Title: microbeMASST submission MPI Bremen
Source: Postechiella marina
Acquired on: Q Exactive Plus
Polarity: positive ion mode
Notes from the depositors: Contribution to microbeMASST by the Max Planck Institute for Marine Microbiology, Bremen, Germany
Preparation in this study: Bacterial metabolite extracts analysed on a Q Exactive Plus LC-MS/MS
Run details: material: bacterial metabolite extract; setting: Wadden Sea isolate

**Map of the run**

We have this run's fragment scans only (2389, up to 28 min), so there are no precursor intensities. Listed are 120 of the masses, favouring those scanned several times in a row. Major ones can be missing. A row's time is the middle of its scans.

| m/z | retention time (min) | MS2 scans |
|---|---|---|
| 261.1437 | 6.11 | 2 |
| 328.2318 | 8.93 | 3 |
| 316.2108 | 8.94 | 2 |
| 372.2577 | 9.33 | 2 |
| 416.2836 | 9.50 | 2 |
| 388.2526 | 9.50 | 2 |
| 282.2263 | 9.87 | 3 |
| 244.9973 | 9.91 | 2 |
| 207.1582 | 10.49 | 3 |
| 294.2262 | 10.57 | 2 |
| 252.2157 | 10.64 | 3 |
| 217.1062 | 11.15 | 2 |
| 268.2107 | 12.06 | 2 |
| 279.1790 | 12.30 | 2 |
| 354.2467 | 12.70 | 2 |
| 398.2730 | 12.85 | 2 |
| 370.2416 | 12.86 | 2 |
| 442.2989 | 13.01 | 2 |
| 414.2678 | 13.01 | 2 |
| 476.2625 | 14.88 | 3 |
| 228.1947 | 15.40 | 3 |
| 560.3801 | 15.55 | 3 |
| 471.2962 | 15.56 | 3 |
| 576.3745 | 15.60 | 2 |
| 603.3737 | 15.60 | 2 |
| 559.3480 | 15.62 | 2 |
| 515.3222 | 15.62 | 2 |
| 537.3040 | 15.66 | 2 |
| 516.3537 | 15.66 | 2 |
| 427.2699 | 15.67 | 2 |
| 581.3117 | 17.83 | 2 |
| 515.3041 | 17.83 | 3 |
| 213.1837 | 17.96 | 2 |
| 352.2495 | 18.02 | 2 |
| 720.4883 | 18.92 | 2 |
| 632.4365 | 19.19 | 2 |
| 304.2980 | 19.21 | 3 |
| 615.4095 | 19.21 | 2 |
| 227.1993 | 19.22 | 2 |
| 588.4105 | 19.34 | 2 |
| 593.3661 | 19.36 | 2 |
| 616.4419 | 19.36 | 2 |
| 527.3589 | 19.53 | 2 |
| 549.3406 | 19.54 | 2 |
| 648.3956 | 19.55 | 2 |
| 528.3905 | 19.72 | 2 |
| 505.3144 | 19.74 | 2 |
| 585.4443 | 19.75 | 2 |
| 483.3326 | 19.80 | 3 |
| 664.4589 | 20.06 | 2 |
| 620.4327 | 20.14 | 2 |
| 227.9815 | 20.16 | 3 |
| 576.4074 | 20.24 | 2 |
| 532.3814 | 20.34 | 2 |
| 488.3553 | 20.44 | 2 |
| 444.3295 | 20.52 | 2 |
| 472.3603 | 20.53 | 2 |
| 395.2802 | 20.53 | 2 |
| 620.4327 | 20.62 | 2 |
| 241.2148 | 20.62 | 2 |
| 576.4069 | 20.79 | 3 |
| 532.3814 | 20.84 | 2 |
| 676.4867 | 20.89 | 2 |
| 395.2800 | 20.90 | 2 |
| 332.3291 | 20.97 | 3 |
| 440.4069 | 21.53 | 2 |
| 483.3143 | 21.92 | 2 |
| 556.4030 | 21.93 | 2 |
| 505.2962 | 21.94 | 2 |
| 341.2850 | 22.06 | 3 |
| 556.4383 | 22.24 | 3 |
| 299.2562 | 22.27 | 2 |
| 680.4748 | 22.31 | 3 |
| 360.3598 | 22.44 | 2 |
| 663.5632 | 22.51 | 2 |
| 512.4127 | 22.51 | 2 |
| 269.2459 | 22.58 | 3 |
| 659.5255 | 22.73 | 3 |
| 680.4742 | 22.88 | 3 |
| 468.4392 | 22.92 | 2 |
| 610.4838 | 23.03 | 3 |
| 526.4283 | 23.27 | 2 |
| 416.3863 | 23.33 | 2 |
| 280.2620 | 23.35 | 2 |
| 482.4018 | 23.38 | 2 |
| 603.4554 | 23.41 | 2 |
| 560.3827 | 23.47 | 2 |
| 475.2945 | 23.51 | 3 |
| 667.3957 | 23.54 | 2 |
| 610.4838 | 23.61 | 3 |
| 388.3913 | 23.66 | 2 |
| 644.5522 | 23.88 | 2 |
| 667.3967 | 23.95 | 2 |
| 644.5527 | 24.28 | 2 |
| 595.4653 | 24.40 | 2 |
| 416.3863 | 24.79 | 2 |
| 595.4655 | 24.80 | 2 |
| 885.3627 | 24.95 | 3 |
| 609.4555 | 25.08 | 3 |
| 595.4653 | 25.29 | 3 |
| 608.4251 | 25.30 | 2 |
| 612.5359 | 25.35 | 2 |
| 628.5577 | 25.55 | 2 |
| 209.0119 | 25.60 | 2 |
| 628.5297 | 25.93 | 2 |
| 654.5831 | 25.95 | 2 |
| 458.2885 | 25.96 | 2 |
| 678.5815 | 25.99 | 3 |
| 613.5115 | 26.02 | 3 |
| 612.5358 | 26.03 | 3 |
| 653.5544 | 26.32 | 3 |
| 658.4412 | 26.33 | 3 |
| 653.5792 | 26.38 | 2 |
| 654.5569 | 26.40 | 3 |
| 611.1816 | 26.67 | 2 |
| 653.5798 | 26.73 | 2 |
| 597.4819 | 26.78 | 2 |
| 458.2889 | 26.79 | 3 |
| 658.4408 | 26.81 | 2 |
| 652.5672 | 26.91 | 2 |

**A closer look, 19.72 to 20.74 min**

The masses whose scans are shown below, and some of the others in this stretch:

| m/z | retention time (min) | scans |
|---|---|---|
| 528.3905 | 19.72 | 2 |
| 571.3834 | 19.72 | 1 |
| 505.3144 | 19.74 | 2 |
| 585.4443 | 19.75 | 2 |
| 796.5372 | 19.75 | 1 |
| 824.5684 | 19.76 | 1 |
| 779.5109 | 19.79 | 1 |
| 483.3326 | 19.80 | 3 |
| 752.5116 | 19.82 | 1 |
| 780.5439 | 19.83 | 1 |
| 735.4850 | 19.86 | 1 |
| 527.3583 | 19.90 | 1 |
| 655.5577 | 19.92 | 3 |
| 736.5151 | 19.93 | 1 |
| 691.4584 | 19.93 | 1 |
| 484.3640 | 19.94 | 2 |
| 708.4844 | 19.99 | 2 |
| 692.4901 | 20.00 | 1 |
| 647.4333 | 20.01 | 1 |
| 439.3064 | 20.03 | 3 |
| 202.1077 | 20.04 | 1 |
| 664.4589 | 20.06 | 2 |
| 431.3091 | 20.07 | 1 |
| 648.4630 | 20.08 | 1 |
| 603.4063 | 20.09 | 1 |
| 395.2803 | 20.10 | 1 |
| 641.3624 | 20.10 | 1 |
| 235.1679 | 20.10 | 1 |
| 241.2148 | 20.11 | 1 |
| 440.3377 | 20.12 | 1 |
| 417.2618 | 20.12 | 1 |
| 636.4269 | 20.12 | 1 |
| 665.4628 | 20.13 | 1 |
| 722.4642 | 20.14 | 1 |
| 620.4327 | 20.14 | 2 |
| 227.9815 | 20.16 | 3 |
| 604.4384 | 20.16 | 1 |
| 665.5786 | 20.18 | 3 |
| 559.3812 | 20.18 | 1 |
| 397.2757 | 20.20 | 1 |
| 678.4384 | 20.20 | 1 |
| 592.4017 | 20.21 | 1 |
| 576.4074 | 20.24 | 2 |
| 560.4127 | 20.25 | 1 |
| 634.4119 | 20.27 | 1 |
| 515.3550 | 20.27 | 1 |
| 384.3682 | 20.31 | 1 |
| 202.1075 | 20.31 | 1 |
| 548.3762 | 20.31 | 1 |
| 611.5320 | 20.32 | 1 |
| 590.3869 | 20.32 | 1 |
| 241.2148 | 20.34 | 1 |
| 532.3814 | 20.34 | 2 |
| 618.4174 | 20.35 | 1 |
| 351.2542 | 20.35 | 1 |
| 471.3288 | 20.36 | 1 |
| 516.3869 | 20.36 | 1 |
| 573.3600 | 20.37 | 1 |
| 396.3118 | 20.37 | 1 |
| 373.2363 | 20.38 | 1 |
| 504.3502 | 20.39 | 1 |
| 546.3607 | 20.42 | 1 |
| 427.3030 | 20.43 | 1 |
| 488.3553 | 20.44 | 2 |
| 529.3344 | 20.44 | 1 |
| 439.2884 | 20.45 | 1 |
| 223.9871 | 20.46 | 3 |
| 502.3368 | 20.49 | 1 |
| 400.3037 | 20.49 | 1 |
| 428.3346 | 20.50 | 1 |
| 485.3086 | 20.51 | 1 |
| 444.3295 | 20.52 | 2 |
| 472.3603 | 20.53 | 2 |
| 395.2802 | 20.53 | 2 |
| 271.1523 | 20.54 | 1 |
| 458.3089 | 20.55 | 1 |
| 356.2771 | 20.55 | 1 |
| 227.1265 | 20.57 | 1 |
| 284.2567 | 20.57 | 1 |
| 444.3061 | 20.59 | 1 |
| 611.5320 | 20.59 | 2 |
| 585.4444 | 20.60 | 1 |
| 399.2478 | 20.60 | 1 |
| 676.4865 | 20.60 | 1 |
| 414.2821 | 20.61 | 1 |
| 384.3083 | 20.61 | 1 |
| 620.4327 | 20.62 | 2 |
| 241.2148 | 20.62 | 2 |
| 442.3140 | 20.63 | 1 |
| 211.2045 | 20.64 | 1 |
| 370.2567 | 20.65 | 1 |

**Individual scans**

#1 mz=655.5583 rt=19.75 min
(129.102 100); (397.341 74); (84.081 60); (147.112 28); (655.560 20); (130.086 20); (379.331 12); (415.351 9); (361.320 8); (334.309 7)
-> C38H75N2O6+; most likely C38H74N2O6 as [M+H]+. No structure assigned. Class: Carboxylic acids and derivatives.
Peaks: 84.081 C5H10N+; 129.102 C6H13N2O+; 130.086 C6H12NO2+; 147.112 C6H15N2O2+; 334.309 C22H40NO+; 379.331 C23H43N2O2+; 397.341 C23H45N2O3+; 415.351 C23H47N2O4+; 655.560 precursor
Candidates for C38H74N2O6 [M+H]+, with the chance of each: CC(C)CCCCCCCCCCCC(CC(=O)NC(CCCCN)C(=O)O)OC(=O)CC(O)CCCCCCCCCC(C)C (in silico) 0.12; CC(C)CCCCCCCCCCCC(O)CC(=O)NC(CCCCN)C(=O)OC(CCCCCCCCCC(C)C)CC(=O)O (in silico) 0.04; not listed 0.84

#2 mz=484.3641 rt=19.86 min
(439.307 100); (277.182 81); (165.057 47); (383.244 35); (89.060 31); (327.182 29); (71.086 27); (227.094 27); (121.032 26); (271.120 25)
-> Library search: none. No formula scored well. Precursor loses C2H7N to 439.307. By mass alone: 89.060 C4H9O2+, 71.086 C5H11+. Commonly read as 89.060 (polyethylene glycol unit), though other structures fit.

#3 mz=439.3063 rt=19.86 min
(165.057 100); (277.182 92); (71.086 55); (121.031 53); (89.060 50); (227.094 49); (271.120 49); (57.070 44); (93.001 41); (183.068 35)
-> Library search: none. Tentative formulas, best first: C22H47O6S+ 0.39. By mass alone: 89.060 C4H9O2+, 71.086 C5H11+, 57.070 C4H9+. Commonly read as 89.060 (polyethylene glycol unit), though other structures fit.

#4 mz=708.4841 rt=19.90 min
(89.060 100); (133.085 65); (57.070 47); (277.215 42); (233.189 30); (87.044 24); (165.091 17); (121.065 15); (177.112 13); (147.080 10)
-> Likely Octoxynol-11, CC(C)(C)CC(C)(C)c1ccc(OCCOCCOCCOCCOCCOCCOCCOCCOCCOCCOCCO)cc1 (C36H66O12, [M+NH4]+). Class: Benzene and substituted derivatives.
Peaks: 57.070 C4H9+ (*C(C)(C)C); 87.044 C4H7O2+; 89.060 C4H9O2+ (*CCOCCO); 121.065 C8H9O+; 133.085 C6H13O3+ (*CCOCCOCCO); 147.080 C10H11O+; 165.091 C10H13O2+; 177.112 C8H17O4+ (*CCOCCOCCOCCO); 233.189 C16H25O+ (*CCOc1ccc(C(C)(C)CC(C)(C)C)cc1); 277.215 C18H29O2+ (*CCOCCOc1ccc(C(C)(C)CC(C)(C)C)cc1)
Candidates for C36H66O12 [M+NH4]+, with the chance of each: Octoxynol-11, CC(C)(C)CC(C)(C)c1ccc(OCCOCCOCCOCCOCCOCCOCCOCCOCCOCCOCCO)cc1 0.76; CCCCCCCCc1ccc(OCCOCCOCCOCCOCCOCCOCCOCCOCCOCCOCCO)cc1 0.03; not listed 0.21

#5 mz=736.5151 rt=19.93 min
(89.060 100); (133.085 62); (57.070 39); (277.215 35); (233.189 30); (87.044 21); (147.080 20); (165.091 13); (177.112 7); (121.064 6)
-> Tentative composition C38H74NO12+.
Peaks: 57.070 C4H9+; 87.044 C4H7O2+; 89.060 C4H9O2+; 121.064 C8H9O+; 133.085 C6H13O3+; 147.080 C10H11O+; 165.091 C10H13O2+; 177.112 C8H17O4+; 233.189 C16H25O+; 277.215 C18H29O2+
Candidates for C38H70O12 [M+NH4]+, with the chance of each: CCOCCOCCOCCOCCOCCOCCOCCOCCOCCOCCOCCOc1ccc(C(C)(C)CC(C)(C)C)cc1 (in silico) 0.17; not listed 0.83

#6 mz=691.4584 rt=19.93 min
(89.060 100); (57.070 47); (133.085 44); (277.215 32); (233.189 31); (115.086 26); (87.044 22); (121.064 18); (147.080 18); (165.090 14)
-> Elutes with scan 4, and the two masses fit one molecule, C36H66O12, as [M+NH4]+ there and [M+H]+ here. Tentatively Octoxynol-11, CC(C)(C)CC(C)(C)c1ccc(OCCOCCOCCOCCOCCOCCOCCOCCOCCOCCOCCO)cc1 (C36H66O12, [M+H]+). Class: Benzene and substituted derivatives.
Peaks: 57.070 C4H9+; 87.044 C4H7O2+; 89.060 C4H9O2+; 121.064 C8H9O+; 133.085 C6H13O3+; 147.080 C10H11O+; 165.090 C10H13O2+; 233.189 C16H25O+; 277.215 C18H29O2+
Candidates for C36H66O12 [M+H]+, with the chance of each: Octoxynol-11, CC(C)(C)CC(C)(C)c1ccc(OCCOCCOCCOCCOCCOCCOCCOCCOCCOCCOCCO)cc1 0.52; CCCCCCCCc1ccc(OCCOCCOCCOCCOCCOCCOCCOCCOCCOCCOCCO)cc1 0.05; not listed 0.43

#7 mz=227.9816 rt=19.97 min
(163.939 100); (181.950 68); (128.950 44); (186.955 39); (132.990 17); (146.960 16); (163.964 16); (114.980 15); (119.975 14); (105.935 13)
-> Likely inorganic or metal-containing ion.

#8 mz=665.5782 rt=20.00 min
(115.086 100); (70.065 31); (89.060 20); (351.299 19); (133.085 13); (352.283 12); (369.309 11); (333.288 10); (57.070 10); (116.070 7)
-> C40H77N2O5+; most likely C40H76N2O5 as [M+H]+. No structure assigned. Class: Carboxylic acids and derivatives.
Peaks: 57.070 C4H9+; 70.065 C4H8N+; 115.086 C5H11N2O+; 116.070 C5H10NO2+; 333.288 C21H37N2O+; 351.299 C21H39N2O2+; 352.283 C21H38NO3+; 369.309 C21H41N2O3+
Candidates for C40H76N2O5 [M+H]+, with the chance of each: CCCCCCCCCCCCCC(CC(=O)NC(CCCN)C(=O)O)OC(=O)CCCCCCCCCC1CC1CCCCCC 0.28; CCCCCCCCCC=CCCCCCCCC(=O)OC(CCCCCCCC)CCCCCCC(=O)NC(CCCN)C(=O)O 0.15; not listed 0.57

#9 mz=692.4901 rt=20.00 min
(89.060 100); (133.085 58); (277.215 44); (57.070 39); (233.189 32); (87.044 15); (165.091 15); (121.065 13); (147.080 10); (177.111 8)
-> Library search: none. Tentative formulas, best first: C36H70NO11+ 0.19. By mass alone: 89.060 C4H9O2+, 87.044 C4H7O2+, 57.070 C4H9+. Commonly read as 89.060 (polyethylene glycol unit), though other structures fit.

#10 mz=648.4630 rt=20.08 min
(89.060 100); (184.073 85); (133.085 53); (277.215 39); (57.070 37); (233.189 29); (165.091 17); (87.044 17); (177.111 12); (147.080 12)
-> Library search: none. No formula scored well. By mass alone: 89.060 C4H9O2+, 87.044 C4H7O2+, 57.070 C4H9+. Commonly read as 89.060 (polyethylene glycol unit), though other structures fit.

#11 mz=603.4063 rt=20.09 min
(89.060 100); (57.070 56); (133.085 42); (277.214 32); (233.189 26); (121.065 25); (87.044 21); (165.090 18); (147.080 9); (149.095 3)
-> Tentatively Igepal CA, CC(C)(C)CC(C)(C)c1ccc(OCCOCCOCCOCCOCCOCCOCCOCCOCCO)cc1 (C32H58O10, [M+H]+). Class: Benzene and substituted derivatives.
Peaks: 57.070 C4H9+; 87.044 C4H7O2+; 89.060 C4H9O2+; 121.065 C8H9O+; 133.085 C6H13O3+; 147.080 C10H11O+; 165.090 C10H13O2+; 233.189 C16H25O+; 277.214 C18H29O2+
Candidates for C32H58O10 [M+H]+, with the chance of each: Igepal CA, CC(C)(C)CC(C)(C)c1ccc(OCCOCCOCCOCCOCCOCCOCCOCCOCCO)cc1 0.57; not listed 0.43

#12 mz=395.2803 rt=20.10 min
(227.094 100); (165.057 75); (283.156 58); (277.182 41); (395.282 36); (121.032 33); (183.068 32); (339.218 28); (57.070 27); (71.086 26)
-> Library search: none. Tentative formulas, best first: C20H43O5S+ 0.24. Precursor loses C4H8 to 339.218. By mass alone: 71.086 C5H11+, 57.070 C4H9+.

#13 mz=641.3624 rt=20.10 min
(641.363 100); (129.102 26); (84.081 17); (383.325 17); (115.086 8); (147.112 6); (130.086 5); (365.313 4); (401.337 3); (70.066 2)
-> Comes out with scan 11, and the two masses fit one molecule, C32H58O10, as [M+H]+ there and [M+K]+ here. Going by this scan only: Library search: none. No formula scored well. By mass alone: 147.112 C6H15N2O2+, 115.086 C5H11N2O+, 84.081 C5H10N+, 70.066 C4H8N+. Commonly read as 84.081 (lysine or pipecolate immonium), though other structures fit.

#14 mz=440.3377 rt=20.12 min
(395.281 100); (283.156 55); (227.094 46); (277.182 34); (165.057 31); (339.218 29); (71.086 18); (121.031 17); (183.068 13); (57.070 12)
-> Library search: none. No formula scored well. Precursor loses C2H7N to 395.281. By mass alone: 71.086 C5H11+, 57.070 C4H9+.

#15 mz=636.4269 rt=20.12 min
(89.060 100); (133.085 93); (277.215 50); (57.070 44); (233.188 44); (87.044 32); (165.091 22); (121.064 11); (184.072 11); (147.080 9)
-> Tentative composition C32H62NO11+.
Peaks: 57.070 C4H9+; 87.044 C4H7O2+; 89.060 C4H9O2+; 121.064 C8H9O+; 133.085 C6H13O3+; 147.080 C10H11O+; 165.091 C10H13O2+; 233.188 C16H25O+; 277.215 C18H29O2+

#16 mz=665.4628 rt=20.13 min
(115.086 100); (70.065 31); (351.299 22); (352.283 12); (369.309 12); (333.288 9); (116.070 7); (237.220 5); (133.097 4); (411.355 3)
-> Ion formula C34H66NO11+; adduct and structure open. The selected precursor is its M+1 isotope peak.

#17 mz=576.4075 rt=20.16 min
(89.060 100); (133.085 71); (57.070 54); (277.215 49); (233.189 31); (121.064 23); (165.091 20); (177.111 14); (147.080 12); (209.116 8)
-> Tentatively Anapoe-X-114, CC(C)(C)CC(C)(C)c1ccc(OCCOCCOCCOCCOCCOCCOCCOCCO)cc1 (C30H54O9, [M+NH4]+).
Peaks: 57.070 C4H9+; 89.060 C4H9O2+; 121.064 C8H9O+; 133.085 C6H13O3+; 147.080 C10H11O+; 165.091 C10H13O2+; 177.111 C8H17O4+; 209.116 C12H17O3+; 233.189 C16H25O+; 277.215 C18H29O2+
Candidates for C30H54O9 [M+NH4]+, with the chance of each: Anapoe-X-114, CC(C)(C)CC(C)(C)c1ccc(OCCOCCOCCOCCOCCOCCOCCOCCO)cc1 0.53; CCCCCCCCc1ccc(OCCOCCOCCOCCOCCOCCOCCOCCO)cc1 0.11; not listed 0.36

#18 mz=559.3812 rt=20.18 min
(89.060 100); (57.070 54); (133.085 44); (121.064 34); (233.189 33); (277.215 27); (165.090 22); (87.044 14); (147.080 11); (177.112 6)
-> Appears at about the same time as scan 17, and the two masses fit one molecule, C30H54O9, as [M+NH4]+ there and [M+H]+ here. Likely Anapoe-X-114, CC(C)(C)CC(C)(C)c1ccc(OCCOCCOCCOCCOCCOCCOCCOCCO)cc1 (C30H54O9, [M+H]+). Class: Benzene and substituted derivatives.
Peaks: 57.070 C4H9+ (*C(C)(C)C); 87.044 C4H7O2+; 89.060 C4H9O2+ (*CCOCCO); 121.064 C8H9O+; 133.085 C6H13O3+ (*CCOCCOCCO); 147.080 C10H11O+; 165.090 C10H13O2+; 177.112 C8H17O4+ (*CCOCCOCCOCCO); 233.189 C16H25O+ (*CCOc1ccc(C(C)(C)CC(C)(C)C)cc1); 277.215 C18H29O2+ (*CCOCCOc1ccc(C(C)(C)CC(C)(C)C)cc1)
Candidates for C30H54O9 [M+H]+, with the chance of each: Anapoe-X-114, CC(C)(C)CC(C)(C)c1ccc(OCCOCCOCCOCCOCCOCCOCCOCCO)cc1 0.70; not listed 0.30

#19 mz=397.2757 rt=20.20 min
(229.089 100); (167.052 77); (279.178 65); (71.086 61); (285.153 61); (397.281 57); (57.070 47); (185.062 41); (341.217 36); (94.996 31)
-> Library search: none. Tentative formulas, best first: C23H41O3S+ 0.16. By mass alone: 71.086 C5H11+, 57.070 C4H9+.

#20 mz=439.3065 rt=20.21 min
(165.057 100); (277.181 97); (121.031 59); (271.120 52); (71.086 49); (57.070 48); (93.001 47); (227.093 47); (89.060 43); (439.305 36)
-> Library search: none. No formula scored well. By mass alone: 89.060 C4H9O2+, 71.086 C5H11+, 57.070 C4H9+. Commonly read as 89.060 (polyethylene glycol unit), though other structures fit.

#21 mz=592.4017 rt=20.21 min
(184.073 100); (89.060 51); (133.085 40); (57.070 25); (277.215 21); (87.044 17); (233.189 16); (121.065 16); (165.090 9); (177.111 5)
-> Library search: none. No formula scored well. By mass alone: 89.060 C4H9O2+, 87.044 C4H7O2+, 57.070 C4H9+. Commonly read as 89.060 (polyethylene glycol unit), though other structures fit.

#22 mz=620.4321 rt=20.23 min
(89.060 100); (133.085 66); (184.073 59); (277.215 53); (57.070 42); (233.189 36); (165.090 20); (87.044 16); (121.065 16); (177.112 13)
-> Comes out with scan 11, and the two masses fit one molecule, C32H58O10, as [M+H]+ there and [M+NH4]+ here. Going by this scan only: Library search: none. No formula scored well. By mass alone: 89.060 C4H9O2+, 87.044 C4H7O2+, 57.070 C4H9+. Commonly read as 89.060 (polyethylene glycol unit), though other structures fit.

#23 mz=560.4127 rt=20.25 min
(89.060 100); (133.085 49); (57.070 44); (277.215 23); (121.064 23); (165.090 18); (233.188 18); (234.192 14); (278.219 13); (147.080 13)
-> Tentatively CCOCCOCCOCCOCCOCCOCCOCCOc1ccc(C(C)(C)CC(C)(C)C)cc1 (C30H54O8, [M+NH4]+). Class: Benzene and substituted derivatives.
Peaks: 57.070 C4H9+; 121.064 C8H9O+; 147.080 C10H11O+; 165.090 C10H13O2+; 233.188 C16H25O+; 277.215 C18H29O2+
Candidates for C30H54O8 [M+NH4]+, with the chance of each: CCOCCOCCOCCOCCOCCOCCOCCOc1ccc(C(C)(C)CC(C)(C)C)cc1 0.54; not listed 0.46

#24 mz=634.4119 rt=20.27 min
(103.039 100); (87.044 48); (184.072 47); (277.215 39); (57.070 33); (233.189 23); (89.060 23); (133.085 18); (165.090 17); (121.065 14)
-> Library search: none. No formula scored well. By mass alone: 103.039 C4H7O3+, 89.060 C4H9O2+, 87.044 C4H7O2+, 57.070 C4H9+. Commonly read as 89.060 (polyethylene glycol unit), though other structures fit.

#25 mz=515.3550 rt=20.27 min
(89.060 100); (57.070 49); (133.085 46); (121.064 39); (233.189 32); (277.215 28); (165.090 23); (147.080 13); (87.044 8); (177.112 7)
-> Likely CC(C)(C)CC(C)(C)c1ccc(OCCOCCOCCOCCOCCOCCOCCO)cc1 (C28H50O8, [M+H]+). Class: Benzene and substituted derivatives.
Peaks: 57.070 C4H9+ (*C(C)(C)C); 87.044 C4H7O2+; 121.064 C8H9O+; 147.080 C10H11O+; 165.090 C10H13O2+; 233.189 C16H25O+ (*CCOc1ccc(C(C)(C)CC(C)(C)C)cc1); 277.215 C18H29O2+ (*CCOCCOc1ccc(C(C)(C)CC(C)(C)C)cc1)
Candidates for C28H50O8 [M+H]+, with the chance of each: CC(C)(C)CC(C)(C)c1ccc(OCCOCCOCCOCCOCCOCCOCCO)cc1 0.72; not listed 0.28

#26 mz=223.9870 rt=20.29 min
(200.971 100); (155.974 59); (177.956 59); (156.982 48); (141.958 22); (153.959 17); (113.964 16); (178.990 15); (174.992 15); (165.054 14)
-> Likely inorganic or metal-containing ion.

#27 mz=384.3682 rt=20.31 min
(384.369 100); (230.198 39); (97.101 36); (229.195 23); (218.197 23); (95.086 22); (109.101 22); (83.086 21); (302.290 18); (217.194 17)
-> Ion formula C28H47+; adduct and structure open. The selected precursor is its M+1 isotope peak.

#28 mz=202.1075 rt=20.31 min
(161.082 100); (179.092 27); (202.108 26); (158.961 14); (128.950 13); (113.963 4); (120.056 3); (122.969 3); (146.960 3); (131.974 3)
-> Ion formula C10H12N5+; adduct and structure open. A better scan would help confirm this.
Peaks: 161.082 C8H9N4+ (loss of C2H3N); 202.108 precursor

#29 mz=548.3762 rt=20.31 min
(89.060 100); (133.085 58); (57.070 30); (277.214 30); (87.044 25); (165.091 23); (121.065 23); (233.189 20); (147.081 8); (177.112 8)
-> C28H54NO9+; most likely C28H50O9 as [M+NH4]+. No structure assigned.
Peaks: 57.070 C4H9+; 87.044 C4H7O2+; 89.060 C4H9O2+; 121.065 C8H9O+; 133.085 C6H13O3+; 147.081 C10H11O+; 165.091 C10H13O2+; 177.112 C8H17O4+; 233.189 C16H25O+; 277.214 C18H29O2+

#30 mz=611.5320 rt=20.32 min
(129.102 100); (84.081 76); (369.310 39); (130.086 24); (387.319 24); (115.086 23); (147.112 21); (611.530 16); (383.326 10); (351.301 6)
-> Tentatively 5-amino-2-(9-undecanoyloxyicosanoylamino)pentanoic acid, CCCCCCCCCCCC(CCCCCCCC(=O)NC(CCCN)C(=O)O)OC(=O)CCCCCCCCCC or a related isomer (C36H70N2O5, [M+H]+). Class: Carboxylic acids and derivatives.
Peaks: 84.081 C5H10N+; 115.086 C5H11N2O+; 129.102 C6H13N2O+; 130.086 C6H12NO2+; 147.112 C6H15N2O2+; 351.301 C21H39N2O2+; 369.310 C21H41N2O3+; 383.326 C22H43N2O3+; 387.319 C21H43N2O4+; 611.530 precursor

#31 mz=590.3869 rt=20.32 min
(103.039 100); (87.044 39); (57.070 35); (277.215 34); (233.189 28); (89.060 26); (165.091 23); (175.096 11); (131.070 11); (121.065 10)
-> Tentative composition C30H56NO10+. A better scan would help confirm this.
Peaks: 57.070 C4H9+; 87.044 C4H7O2+; 89.060 C4H9O2+; 103.039 C4H7O3+; 121.065 C8H9O+; 131.070 C6H11O3+; 165.091 C10H13O2+; 175.096 C8H15O4+; 233.189 C16H25O+; 277.215 C18H29O2+

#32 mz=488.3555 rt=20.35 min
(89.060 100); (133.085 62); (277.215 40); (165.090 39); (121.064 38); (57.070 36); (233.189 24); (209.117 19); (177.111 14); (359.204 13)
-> Likely CC(C)(C)CC(C)(C)c1ccc(OCCOCCOCCOCCOCCOCCO)cc1 (C26H46O7, [M+NH4]+). Class: Benzene and substituted derivatives.
Peaks: 57.070 C4H9+ (*C(C)(C)C); 121.064 C8H9O+; 165.090 C10H13O2+; 209.117 C12H17O3+; 233.189 C16H25O+ (*CCOc1ccc(C(C)(C)CC(C)(C)C)cc1); 359.204 C18H31O7+ (*c1ccc(OCCOCCOCCOCCOCCOCCO)cc1)
Candidates for C26H46O7 [M+NH4]+, with the chance of each: CC(C)(C)CC(C)(C)c1ccc(OCCOCCOCCOCCOCCOCCO)cc1 0.77; not listed 0.23

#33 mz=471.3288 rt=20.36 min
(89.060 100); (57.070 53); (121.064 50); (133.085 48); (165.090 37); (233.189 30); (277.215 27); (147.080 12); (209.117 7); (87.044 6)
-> Elutes with scan 32, and the two masses fit one molecule, C26H46O7, as [M+NH4]+ there and [M+H]+ here. Likely CC(C)(C)CC(C)(C)c1ccc(OCCOCCOCCOCCOCCOCCO)cc1 (C26H46O7, [M+H]+). Class: Benzene and substituted derivatives.
Peaks: 57.070 C4H9+ (*C(C)(C)C); 87.044 C4H7O2+; 121.064 C8H9O+; 147.080 C10H11O+; 165.090 C10H13O2+; 209.117 C12H17O3+; 233.189 C16H25O+ (*CCOc1ccc(C(C)(C)CC(C)(C)C)cc1); 277.215 C18H29O2+ (*CCOCCOc1ccc(C(C)(C)CC(C)(C)C)cc1)
Candidates for C26H46O7 [M+H]+, with the chance of each: CC(C)(C)CC(C)(C)c1ccc(OCCOCCOCCOCCOCCOCCO)cc1 0.77; not listed 0.23

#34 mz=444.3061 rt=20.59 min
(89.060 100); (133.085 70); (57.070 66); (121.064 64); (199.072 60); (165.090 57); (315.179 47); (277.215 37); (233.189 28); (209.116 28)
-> Tentative composition C22H42N3O6+. This spectrum alone may not be enough to confirm it.
Peaks: 57.070 C4H9+; 121.064 C8H9O+; 165.090 C10H13O2+; 199.072 C8H11N2O4+; 233.189 C16H25O+; 277.215 C18H29O2+ (loss of C4H13N3O4); 315.179 C16H27O6+ (loss of C6H15N3)

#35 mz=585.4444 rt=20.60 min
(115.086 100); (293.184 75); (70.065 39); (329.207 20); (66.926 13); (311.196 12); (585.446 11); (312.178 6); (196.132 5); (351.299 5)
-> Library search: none. Tentative formulas, best first: C32H61N2O7+ 0.10. By mass alone: 115.086 C5H11N2O+, 70.065 C4H8N+. Commonly read as 70.065 (proline immonium), though other structures fit.

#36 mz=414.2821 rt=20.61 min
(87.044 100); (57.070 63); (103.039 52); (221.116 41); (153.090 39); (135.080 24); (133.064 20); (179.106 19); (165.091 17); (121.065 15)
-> C22H40NO6+; most likely C22H36O6 as [M+NH4]+. No structure assigned.
Peaks: 57.070 C4H9+; 87.044 C4H7O2+; 103.039 C4H7O3+; 121.065 C8H9O+; 133.064 C9H9O+; 135.080 C9H11O+; 153.090 C9H13O2+; 165.091 C10H13O2+; 179.106 C11H15O2+; 221.116 C13H17O3+

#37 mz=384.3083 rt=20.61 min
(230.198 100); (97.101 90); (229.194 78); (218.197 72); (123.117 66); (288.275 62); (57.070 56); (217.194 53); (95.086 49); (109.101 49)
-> Tentative composition C22H42NO4+. A better scan would help confirm this.
Peaks: 57.070 C4H9+; 95.086 C7H11+; 97.101 C7H13+; 109.101 C8H13+; 123.117 C9H15+

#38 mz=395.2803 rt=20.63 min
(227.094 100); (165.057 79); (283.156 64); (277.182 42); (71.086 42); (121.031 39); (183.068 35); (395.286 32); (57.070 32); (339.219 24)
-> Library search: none. Tentative formulas, best first: C20H43O5S+ 0.14. Precursor loses C4H8 to 339.219. By mass alone: 71.086 C5H11+, 57.070 C4H9+.

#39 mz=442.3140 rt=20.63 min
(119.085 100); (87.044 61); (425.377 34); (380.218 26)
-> Tentative composition C24H44NO6+.
Peaks: 87.044 C4H7O2+; 119.085 C9H11+

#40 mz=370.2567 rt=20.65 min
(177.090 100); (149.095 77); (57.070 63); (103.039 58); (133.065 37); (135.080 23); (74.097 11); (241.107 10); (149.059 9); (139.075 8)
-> C20H36NO5+; most likely C20H32O5 as [M+NH4]+. No structure assigned.
Peaks: 57.070 C4H9+; 103.039 C4H7O3+; 133.065 C9H9O+; 135.080 C9H11O+; 139.075 C8H11O2+; 149.059 C9H9O2+; 149.095 C10H13O+; 177.090 C11H13O2+; 241.107 C12H17O5+ (loss of C8H19N)
Candidates for C20H32O5 [M+NH4]+, with the chance of each: CC(C)(C)CC(C)(C)c1ccc(OCCOCCOCC(=O)O)cc1 (in silico) 0.13; CCCCCC(C)(C)c1ccc(OCCOCCOCC(=O)O)cc1 0.10; 2-[2-[2-(4-octylphenoxy)ethoxy]ethoxy]acetic acid, CCCCCCCCc1ccc(OCCOCCOCC(=O)O)cc1 0.03; not listed 0.74

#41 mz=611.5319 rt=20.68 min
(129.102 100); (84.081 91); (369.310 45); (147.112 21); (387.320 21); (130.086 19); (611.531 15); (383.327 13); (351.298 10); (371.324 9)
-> Tentatively 5-amino-2-(9-undecanoyloxyicosanoylamino)pentanoic acid, CCCCCCCCCCCC(CCCCCCCC(=O)NC(CCCN)C(=O)O)OC(=O)CCCCCCCCCC or a related isomer (C36H70N2O5, [M+H]+). Class: Carboxylic acids and derivatives.
Peaks: 84.081 C5H10N+; 129.102 C6H13N2O+; 130.086 C6H12NO2+; 147.112 C6H15N2O2+; 351.298 C21H39N2O2+; 369.310 C21H41N2O3+; 371.324 C21H43N2O3+; 383.327 C22H43N2O3+; 387.320 C21H43N2O4+; 611.531 precursor

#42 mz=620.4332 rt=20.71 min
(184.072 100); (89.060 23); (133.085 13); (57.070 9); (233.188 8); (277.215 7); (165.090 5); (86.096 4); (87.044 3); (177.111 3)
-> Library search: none. No formula scored well. By mass alone: 89.060 C4H9O2+, 57.070 C4H9+. Commonly read as 89.060 (polyethylene glycol unit), though other structures fit.

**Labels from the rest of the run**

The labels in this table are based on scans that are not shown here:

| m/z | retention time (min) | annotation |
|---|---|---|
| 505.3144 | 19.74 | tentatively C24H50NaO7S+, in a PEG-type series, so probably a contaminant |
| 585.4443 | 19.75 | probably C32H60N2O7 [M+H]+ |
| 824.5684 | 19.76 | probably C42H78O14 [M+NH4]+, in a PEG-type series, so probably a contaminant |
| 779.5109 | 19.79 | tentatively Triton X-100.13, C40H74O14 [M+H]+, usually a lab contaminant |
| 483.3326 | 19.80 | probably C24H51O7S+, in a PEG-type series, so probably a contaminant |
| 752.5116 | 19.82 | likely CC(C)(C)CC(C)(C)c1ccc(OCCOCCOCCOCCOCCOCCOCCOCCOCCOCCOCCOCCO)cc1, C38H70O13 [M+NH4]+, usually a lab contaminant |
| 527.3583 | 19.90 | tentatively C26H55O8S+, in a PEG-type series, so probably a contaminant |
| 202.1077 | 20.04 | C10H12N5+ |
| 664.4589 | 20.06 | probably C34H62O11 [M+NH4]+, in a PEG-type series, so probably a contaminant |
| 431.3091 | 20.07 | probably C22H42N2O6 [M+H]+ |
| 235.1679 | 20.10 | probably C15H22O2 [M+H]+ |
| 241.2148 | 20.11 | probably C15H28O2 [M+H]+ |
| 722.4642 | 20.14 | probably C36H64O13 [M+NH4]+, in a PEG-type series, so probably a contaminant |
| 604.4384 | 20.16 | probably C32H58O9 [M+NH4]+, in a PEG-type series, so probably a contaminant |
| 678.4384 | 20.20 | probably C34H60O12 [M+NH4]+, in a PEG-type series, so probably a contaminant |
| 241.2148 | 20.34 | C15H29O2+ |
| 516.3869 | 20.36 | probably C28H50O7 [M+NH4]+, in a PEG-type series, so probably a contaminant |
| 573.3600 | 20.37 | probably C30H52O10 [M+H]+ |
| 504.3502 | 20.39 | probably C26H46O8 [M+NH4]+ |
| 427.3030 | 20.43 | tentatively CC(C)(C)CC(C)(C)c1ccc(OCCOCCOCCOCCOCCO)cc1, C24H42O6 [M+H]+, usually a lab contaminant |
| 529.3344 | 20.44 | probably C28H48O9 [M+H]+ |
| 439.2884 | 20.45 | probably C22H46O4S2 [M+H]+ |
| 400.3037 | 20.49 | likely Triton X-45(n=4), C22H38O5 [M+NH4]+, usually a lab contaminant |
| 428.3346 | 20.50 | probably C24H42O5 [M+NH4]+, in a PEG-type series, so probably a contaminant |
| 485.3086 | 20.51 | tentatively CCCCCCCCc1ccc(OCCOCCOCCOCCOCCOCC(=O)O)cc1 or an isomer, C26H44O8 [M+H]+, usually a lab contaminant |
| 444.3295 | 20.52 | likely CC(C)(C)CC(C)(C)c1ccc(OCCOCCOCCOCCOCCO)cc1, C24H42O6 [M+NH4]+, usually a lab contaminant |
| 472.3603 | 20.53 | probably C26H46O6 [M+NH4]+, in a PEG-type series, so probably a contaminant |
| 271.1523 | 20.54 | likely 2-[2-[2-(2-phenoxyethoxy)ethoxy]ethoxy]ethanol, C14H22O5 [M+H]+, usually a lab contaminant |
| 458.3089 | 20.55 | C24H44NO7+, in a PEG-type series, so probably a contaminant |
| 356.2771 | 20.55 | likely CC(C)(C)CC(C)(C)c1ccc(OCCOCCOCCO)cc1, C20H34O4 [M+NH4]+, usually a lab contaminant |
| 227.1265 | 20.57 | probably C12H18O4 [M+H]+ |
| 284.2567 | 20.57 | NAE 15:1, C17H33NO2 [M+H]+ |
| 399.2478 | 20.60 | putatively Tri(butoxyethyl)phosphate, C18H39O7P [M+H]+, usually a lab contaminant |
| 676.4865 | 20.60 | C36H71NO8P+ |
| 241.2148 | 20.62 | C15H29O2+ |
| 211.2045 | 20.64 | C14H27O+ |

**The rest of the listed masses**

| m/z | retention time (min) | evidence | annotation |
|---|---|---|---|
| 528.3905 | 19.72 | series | probably a PEG-type polymer or detergent, one of a series with steps of C2H4O |
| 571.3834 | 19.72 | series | probably a PEG-type polymer or detergent, one of a series with steps of C2H4O |
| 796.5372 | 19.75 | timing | probably [M+NH4]+ of the molecule that gives 779.5109 (tentatively Triton X-100.13), usually a lab contaminant |
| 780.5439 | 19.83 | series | probably a PEG-type polymer or detergent, one of a series with steps of C2H4O |
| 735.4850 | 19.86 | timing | probably [M+H]+ of the molecule that gives 752.5116 (C38H70O13), usually a lab contaminant |
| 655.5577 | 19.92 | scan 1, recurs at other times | probably C38H74N2O6 [M+H]+ (perhaps background, or a peak's tail) |
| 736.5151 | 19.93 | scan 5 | tentatively C38H74NO12+, in a PEG-type series, so probably a contaminant |
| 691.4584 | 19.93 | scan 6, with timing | probably [M+H]+ of the molecule that gives 708.4844 (likely Octoxynol-11), usually a lab contaminant |
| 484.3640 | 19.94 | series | probably a PEG-type polymer or detergent, one of a series with steps of C2H4O |
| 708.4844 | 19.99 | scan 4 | likely Octoxynol-11, C36H66O12 [M+NH4]+, usually a lab contaminant |
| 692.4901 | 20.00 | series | probably a PEG-type polymer or detergent, one of a series with steps of C2H4O |
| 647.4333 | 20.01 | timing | probably [M+H]+ of the molecule that gives 664.4589 (C34H62O11), in a PEG-type series, so probably a contaminant |
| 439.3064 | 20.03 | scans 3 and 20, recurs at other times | no label (perhaps background, or a peak's tail) |
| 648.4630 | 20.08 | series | probably a PEG-type polymer or detergent, one of a series with steps of C2H4O |
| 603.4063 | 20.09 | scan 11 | tentatively Igepal CA, C32H58O10 [M+H]+, usually a lab contaminant |
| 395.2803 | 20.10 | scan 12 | no label |
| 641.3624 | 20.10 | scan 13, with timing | probably [M+K]+ of the molecule that gives 603.4063 (tentatively Igepal CA), usually a lab contaminant |
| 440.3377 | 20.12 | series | probably a PEG-type polymer or detergent, one of a series with steps of C2H4O |
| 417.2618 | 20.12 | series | probably a PEG-type polymer or detergent, one of a series with steps of C2H4O |
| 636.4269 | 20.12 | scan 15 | tentatively C32H62NO11+ |
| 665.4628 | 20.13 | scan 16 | perhaps an isotope peak of C34H66NO11+ |
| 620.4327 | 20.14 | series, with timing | probably [M+NH4]+ of the molecule that gives 603.4063 (tentatively Igepal CA), usually a lab contaminant |
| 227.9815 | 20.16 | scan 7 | probably an inorganic or metal-containing ion |
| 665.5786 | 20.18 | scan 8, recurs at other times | probably C40H76N2O5 [M+H]+ (perhaps background, or a peak's tail) |
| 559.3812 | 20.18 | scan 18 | likely Anapoe-X-114, C30H54O9 [M+H]+, usually a lab contaminant |
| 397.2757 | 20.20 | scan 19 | no label |
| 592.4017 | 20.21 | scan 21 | no label |
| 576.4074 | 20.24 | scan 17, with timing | probably [M+NH4]+ of the molecule that gives 559.3812 (likely Anapoe-X-114), usually a lab contaminant |
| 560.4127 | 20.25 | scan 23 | tentatively CCOCCOCCOCCOCCOCCOCCOCCOc1ccc(C(C)(C)CC(C)(C)C)cc1, C30H54O8 [M+NH4]+, usually a lab contaminant |
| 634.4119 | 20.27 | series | probably a PEG-type polymer or detergent, one of a series with steps of C2H4O |
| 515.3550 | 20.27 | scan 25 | likely CC(C)(C)CC(C)(C)c1ccc(OCCOCCOCCOCCOCCOCCOCCO)cc1, C28H50O8 [M+H]+, usually a lab contaminant |
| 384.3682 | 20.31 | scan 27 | perhaps an isotope peak of C28H47+ |
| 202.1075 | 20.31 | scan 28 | probably C10H12N5+ |
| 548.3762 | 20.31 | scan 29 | probably C28H50O9 [M+NH4]+ |
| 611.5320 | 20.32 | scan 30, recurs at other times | tentatively 5-amino-2-(9-undecanoyloxyicosanoylamino)pentanoic acid or an isomer, C36H70N2O5 [M+H]+ (perhaps background, or a peak's tail) |
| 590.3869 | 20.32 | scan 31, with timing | probably [M+NH4]+ of the molecule that gives 573.3600 (C30H52O10) |
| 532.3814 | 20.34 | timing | probably [M+NH4]+ of the molecule that gives 515.3550 (C28H50O8), usually a lab contaminant |
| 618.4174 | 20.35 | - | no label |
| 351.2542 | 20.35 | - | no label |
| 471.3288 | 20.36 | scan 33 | likely CC(C)(C)CC(C)(C)c1ccc(OCCOCCOCCOCCOCCOCCO)cc1, C26H46O7 [M+H]+, usually a lab contaminant |
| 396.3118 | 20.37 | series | probably a PEG-type polymer or detergent, one of a series with steps of C2H4O |
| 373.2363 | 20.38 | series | probably a PEG-type polymer or detergent, one of a series with steps of C2H4O |
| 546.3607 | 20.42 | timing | probably [M+NH4]+ of the molecule that gives 529.3344 (C28H48O9) |
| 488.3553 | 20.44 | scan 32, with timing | probably [M+NH4]+ of the molecule that gives 471.3288 (C26H46O7), usually a lab contaminant |
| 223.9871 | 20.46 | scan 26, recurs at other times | probably an inorganic or metal-containing ion (perhaps background, or a peak's tail) |
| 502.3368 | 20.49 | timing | probably [M+NH4]+ of the molecule that gives 485.3086 (tentatively CCCCCCCCc1ccc(OCCOCCOCCOCCOCCOCC(=O)O)cc1 or an isomer), usually a lab contaminant |
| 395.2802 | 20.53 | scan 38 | no label |
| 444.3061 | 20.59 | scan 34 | tentatively C22H42N3O6+ |
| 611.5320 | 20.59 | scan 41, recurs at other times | tentatively 5-amino-2-(9-undecanoyloxyicosanoylamino)pentanoic acid or an isomer, C36H70N2O5 [M+H]+ (perhaps background, or a peak's tail) |
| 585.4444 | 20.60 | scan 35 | no label |
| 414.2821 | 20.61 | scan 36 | probably C22H36O6 [M+NH4]+, in a PEG-type series, so probably a contaminant |
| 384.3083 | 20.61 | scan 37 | tentatively C22H42NO4+, in a PEG-type series, so probably a contaminant |
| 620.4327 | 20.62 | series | probably a PEG-type polymer or detergent, one of a series with steps of C2H4O |
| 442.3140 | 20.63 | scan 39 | tentatively C24H44NO6+ |
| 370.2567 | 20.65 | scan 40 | probably C20H32O5 [M+NH4]+, in a PEG-type series, so probably a contaminant |

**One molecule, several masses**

- At 19.79 min, 2 masses probably come from one molecule, tentatively Triton X-100.13 (C40H74O14), usually a lab contaminant: 779.5109 [M+H]+ and 796.5372 [M+NH4]+.
- At 19.82 min, 2 masses probably come from one molecule, likely CC(C)(C)CC(C)(C)c1ccc(OCCOCCOCCOCCOCCOCCOCCOCCOCCOCCOCCOCCO)cc1 (C38H70O13), usually a lab contaminant: 752.5116 [M+NH4]+ and 735.4850 [M+H]+.
- At 19.99 min, 2 masses probably come from one molecule, likely Octoxynol-11 (C36H66O12), usually a lab contaminant: 708.4844 [M+NH4]+ and 691.4584 [M+H]+.
- At 20.06 min, 2 masses probably come from one molecule, C34H62O11, in a PEG-type series, so probably a contaminant: 664.4589 [M+NH4]+ and 647.4333 [M+H]+.
- At 20.09 min, 3 masses probably come from one molecule, tentatively Igepal CA (C32H58O10), usually a lab contaminant: 603.4063 [M+H]+, 620.4327 [M+NH4]+ and 641.3624 [M+K]+.
- At 20.18 min, 2 masses probably come from one molecule, likely Anapoe-X-114 (C30H54O9), usually a lab contaminant: 559.3812 [M+H]+ and 576.4074 [M+NH4]+.
- At 20.27 min, 2 masses probably come from one molecule, likely CC(C)(C)CC(C)(C)c1ccc(OCCOCCOCCOCCOCCOCCOCCO)cc1 (C28H50O8), usually a lab contaminant: 515.3550 [M+H]+ and 532.3814 [M+NH4]+.
- At 20.36 min, 2 masses probably come from one molecule, likely CC(C)(C)CC(C)(C)c1ccc(OCCOCCOCCOCCOCCOCCO)cc1 (C26H46O7), usually a lab contaminant: 471.3288 [M+H]+ and 488.3553 [M+NH4]+.
- At 20.37 min, 2 masses probably come from one molecule, C30H52O10: 573.3600 [M+H]+ and 590.3869 [M+NH4]+.
- At 20.44 min, 2 masses probably come from one molecule, C28H48O9: 529.3344 [M+H]+ and 546.3607 [M+NH4]+.
- At 20.51 min, 2 masses probably come from one molecule, tentatively CCCCCCCCc1ccc(OCCOCCOCCOCCOCCOCC(=O)O)cc1 or an isomer (C26H44O8), usually a lab contaminant: 485.3086 [M+H]+ and 502.3368 [M+NH4]+.